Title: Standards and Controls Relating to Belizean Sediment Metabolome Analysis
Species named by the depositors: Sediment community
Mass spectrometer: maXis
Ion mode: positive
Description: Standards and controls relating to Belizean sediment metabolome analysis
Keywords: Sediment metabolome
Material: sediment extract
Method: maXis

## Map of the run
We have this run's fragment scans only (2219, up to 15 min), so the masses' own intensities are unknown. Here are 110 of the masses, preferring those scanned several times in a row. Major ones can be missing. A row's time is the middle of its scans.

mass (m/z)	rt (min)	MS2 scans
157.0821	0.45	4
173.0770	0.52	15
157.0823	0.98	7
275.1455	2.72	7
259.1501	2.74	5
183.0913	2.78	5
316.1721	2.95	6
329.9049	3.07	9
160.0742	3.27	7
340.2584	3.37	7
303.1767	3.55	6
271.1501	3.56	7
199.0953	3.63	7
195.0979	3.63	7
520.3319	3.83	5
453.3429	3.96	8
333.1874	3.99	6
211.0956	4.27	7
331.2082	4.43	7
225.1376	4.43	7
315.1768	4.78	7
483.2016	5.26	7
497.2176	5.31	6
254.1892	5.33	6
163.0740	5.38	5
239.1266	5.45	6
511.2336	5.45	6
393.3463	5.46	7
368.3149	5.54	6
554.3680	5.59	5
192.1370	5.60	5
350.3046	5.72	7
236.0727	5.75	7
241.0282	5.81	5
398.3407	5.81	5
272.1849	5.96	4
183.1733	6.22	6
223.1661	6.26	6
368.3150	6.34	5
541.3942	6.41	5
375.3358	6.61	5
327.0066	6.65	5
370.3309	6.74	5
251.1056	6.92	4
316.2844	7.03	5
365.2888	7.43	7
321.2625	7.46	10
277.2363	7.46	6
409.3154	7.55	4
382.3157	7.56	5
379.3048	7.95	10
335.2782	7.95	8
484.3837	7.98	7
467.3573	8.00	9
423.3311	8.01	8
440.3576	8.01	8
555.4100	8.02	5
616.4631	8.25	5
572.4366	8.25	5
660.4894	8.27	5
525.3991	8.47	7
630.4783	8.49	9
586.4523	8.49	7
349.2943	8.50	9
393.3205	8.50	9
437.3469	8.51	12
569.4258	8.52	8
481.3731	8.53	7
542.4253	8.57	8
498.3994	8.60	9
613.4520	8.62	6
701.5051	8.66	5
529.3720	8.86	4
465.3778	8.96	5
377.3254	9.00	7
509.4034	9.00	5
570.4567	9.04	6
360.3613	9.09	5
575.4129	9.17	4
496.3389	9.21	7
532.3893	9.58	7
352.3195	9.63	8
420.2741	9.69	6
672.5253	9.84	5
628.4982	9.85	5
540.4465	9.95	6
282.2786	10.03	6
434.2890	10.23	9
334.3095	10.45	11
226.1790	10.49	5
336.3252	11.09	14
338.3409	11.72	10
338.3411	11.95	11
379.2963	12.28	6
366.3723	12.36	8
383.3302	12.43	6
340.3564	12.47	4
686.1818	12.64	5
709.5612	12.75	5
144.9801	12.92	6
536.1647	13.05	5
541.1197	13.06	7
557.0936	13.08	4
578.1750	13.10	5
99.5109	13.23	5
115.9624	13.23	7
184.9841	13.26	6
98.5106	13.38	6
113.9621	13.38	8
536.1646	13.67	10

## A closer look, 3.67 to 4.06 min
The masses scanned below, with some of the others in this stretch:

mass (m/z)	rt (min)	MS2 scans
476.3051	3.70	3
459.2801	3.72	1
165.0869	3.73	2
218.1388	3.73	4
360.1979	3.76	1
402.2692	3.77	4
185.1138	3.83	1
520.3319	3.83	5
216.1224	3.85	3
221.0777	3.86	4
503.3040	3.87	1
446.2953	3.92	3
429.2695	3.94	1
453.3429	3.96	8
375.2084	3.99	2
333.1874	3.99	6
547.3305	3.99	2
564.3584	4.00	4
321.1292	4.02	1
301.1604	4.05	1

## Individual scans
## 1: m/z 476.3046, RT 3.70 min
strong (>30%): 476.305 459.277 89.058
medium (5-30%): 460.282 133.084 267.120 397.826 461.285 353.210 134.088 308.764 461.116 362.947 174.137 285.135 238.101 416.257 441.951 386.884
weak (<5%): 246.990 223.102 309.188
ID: Likely decaethylene glycol, OCCOCCOCCOCCOCCOCCOCCOCCOCCOCCO (C20H42O11, [M+NH4]+).
Peak assignments:
  m/z 133.084 C6H13O3+
  m/z 459.277 C20H43O11+ (loss of NH3)
  m/z 476.305 C20H46NO11+ (precursor)
Possible structures for C20H42O11 [M+NH4]+ (probability):
  decaethylene glycol, OCCOCCOCCOCCOCCOCCOCCOCCOCCOCCO 89%
  none of these 11%

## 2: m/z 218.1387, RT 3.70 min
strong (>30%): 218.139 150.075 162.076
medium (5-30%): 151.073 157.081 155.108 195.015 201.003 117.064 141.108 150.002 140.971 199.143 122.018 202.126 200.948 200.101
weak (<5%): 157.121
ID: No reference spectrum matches. Formula: undetermined. Losses from the precursor: C4H8 to 162.076, C5H8 to 150.075. By mass alone: 157.121 C9H17O2+.

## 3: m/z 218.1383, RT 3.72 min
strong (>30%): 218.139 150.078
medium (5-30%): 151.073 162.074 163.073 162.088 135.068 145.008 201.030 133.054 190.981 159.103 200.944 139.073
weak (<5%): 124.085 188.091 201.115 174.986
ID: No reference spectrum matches. Formula: undetermined. Losses from the precursor: C4H8 to 162.074. By mass alone: 124.085 C6H10N3+.

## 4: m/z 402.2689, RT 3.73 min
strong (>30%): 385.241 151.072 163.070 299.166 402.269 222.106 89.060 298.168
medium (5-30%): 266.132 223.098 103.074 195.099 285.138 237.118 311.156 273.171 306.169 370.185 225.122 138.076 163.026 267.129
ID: The ion is C17H40NO9+. This scan alone may not settle the call. Much of the strong signal is not assigned to this ion.

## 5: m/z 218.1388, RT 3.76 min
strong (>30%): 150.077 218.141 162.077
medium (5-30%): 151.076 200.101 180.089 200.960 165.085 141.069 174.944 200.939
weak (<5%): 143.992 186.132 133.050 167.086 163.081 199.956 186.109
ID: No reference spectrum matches. Formula: undetermined.

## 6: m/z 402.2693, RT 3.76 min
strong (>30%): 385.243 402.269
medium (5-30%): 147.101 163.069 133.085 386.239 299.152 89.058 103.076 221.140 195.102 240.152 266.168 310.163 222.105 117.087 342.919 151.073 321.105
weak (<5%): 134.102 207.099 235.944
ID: The ion is C17H40NO9+. This scan alone may not settle the call.

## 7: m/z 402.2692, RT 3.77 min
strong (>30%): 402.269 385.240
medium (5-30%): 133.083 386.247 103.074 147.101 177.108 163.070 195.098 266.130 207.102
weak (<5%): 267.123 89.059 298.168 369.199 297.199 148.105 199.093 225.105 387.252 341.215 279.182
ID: Likely COCCOCCOCCOCCOCCOCCOCCOCCO (C17H36O9, [M+NH4]+). Likely class: Organooxygen compounds. This scan alone may not settle the call.
Peak assignments:
  m/z 89.059 C4H9O2+
  m/z 103.074 C5H11O2+
  m/z 147.101 C7H15O3+
  m/z 341.215 C15H33O8+ (loss of C2H7NO)
  m/z 385.240 C17H37O9+ (loss of NH3)
  m/z 402.269 C17H40NO9+ (precursor)
Possible structures for C17H36O9 [M+NH4]+ (probability):
  COCCOCCOCCOCCOCCOCCOCCOCCO 72%
  none of these 28%

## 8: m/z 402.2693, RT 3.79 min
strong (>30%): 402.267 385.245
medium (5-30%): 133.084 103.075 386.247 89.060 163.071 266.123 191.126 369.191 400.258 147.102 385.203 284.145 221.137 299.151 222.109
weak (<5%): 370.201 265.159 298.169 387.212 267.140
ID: The ion is C17H40NO9+. This scan alone may not settle the call.

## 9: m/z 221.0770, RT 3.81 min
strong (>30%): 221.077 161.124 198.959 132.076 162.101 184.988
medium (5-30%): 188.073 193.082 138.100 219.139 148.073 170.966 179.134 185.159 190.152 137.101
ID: Best ion formula, uncertain: C10H14NaO4+. This scan alone may not settle the call.

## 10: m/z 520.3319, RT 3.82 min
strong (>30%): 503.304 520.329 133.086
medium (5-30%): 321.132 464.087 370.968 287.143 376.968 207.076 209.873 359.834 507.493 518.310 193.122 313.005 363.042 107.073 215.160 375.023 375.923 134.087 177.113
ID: Likely undecaethylene glycol, OCCOCCOCCOCCOCCOCCOCCOCCOCCOCCOCCO (C22H46O12, [M+NH4]+).

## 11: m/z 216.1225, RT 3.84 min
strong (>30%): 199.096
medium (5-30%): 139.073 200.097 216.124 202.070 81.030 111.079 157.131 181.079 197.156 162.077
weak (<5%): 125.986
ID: Best ion formula, uncertain: C10H18NO4+. This scan alone may not settle the call.
Peak assignments:
  m/z 199.096 C10H15O4+ (loss of NH3)
  m/z 216.124 C10H18NO4+ (precursor)

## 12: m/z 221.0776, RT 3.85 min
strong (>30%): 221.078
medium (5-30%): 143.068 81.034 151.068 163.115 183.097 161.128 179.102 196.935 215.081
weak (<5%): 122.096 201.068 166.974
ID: Best ion formula, uncertain: C10H14NaO4+. This scan alone may not settle the call.

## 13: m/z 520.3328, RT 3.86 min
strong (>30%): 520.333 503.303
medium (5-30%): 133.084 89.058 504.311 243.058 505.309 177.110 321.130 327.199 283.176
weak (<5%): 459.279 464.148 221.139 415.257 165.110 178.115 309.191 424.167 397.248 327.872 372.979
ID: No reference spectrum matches. Formula: undetermined. Losses from the precursor: NH3 to 503.303.

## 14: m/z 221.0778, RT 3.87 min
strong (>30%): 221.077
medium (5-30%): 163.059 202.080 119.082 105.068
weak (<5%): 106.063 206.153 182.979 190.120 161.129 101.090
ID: Best ion formula, uncertain: C10H14NaO4+. This scan alone may not settle the call.

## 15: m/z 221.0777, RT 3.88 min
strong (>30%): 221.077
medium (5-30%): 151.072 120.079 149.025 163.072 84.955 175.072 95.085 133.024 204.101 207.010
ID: Best ion formula, uncertain: C10H14NaO4+.
Peak assignments:
  m/z 95.085 C7H11+ (loss of C3H3NaO4)
  m/z 133.024 C6H6NaO2+ (loss of C4H8O2)
  m/z 151.072 C7H12NaO2+ (loss of C3H2O2)
  m/z 163.072 C8H12NaO2+ (loss of C2H2O2)
  m/z 175.072 C9H12NaO2+ (loss of CH2O2)
  m/z 221.077 C10H14NaO4+ (precursor)

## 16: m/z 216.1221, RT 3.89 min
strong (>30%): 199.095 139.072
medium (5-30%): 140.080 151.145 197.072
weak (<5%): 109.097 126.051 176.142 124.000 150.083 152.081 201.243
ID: Best ion formula, uncertain: C10H18NO4+.
Peak assignments:
  m/z 199.095 C10H15O4+ (loss of NH3)

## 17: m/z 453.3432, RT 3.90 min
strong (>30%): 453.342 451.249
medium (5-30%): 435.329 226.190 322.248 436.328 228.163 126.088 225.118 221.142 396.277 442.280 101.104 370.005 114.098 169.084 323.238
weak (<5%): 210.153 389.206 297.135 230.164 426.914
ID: Best ion formula, uncertain: C24H45N4O4+.

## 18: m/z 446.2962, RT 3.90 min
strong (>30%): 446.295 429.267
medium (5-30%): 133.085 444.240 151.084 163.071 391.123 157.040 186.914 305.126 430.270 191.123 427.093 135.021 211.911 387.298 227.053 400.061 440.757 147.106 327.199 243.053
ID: Best ion formula, uncertain: C19H44NO10+. This scan alone may not settle the call.

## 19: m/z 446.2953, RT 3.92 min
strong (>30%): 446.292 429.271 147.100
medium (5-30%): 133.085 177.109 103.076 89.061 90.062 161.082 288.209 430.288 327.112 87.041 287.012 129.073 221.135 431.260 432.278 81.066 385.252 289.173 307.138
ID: Best ion formula, uncertain: C19H44NO10+.

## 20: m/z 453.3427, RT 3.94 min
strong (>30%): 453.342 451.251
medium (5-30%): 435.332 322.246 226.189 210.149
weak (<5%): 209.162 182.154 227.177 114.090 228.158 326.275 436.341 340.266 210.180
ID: Best ion formula, uncertain: C24H45N4O4+.

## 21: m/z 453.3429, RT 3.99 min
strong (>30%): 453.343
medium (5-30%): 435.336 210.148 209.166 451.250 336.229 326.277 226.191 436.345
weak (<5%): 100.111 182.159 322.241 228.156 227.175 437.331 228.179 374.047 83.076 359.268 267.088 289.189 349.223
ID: Best ion formula, uncertain: C24H45N4O4+. This scan alone may not settle the call.

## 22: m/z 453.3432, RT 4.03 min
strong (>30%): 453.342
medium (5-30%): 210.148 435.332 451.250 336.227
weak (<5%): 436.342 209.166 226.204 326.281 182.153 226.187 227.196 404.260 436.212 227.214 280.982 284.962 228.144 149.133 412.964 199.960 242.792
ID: Best ion formula, uncertain: C24H45N4O4+.

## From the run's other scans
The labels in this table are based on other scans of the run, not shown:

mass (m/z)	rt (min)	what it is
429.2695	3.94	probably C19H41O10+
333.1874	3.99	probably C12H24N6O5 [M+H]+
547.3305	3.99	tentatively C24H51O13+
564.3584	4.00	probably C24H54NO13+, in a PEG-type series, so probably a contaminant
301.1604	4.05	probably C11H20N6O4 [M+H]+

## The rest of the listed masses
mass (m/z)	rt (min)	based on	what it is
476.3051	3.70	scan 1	likely decaethylene glycol, C20H42O11 [M+NH4]+, usually a lab contaminant
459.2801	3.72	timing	probably [M+H]+ of the molecule that gives 476.3051 (likely decaethylene glycol), usually a lab contaminant
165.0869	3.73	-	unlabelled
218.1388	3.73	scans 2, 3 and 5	unlabelled
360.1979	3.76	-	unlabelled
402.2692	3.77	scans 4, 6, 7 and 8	likely COCCOCCOCCOCCOCCOCCOCCOCCO, C17H36O9 [M+NH4]+, usually a lab contaminant
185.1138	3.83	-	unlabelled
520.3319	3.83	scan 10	likely undecaethylene glycol, C22H46O12 [M+NH4]+, usually a lab contaminant
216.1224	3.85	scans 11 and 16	tentatively C10H18NO4+
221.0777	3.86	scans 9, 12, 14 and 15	tentatively C10H14NaO4+
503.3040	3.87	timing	probably [M+H]+ of the molecule that gives 520.3319 (likely undecaethylene glycol), usually a lab contaminant
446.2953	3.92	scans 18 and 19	tentatively C19H44NO10+, in a PEG-type series, so probably a contaminant
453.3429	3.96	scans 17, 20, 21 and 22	tentatively C24H45N4O4+
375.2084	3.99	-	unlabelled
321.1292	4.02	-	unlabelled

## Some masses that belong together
- At 3.70 min, 2 masses probably come from one molecule, likely decaethylene glycol (C20H42O11), usually a lab contaminant: 476.3051 [M+NH4]+ and 459.2801 [M+H]+.
- At 3.83 min, 2 masses probably come from one molecule, likely undecaethylene glycol (C22H46O12), usually a lab contaminant: 520.3319 [M+NH4]+ and 503.3040 [M+H]+.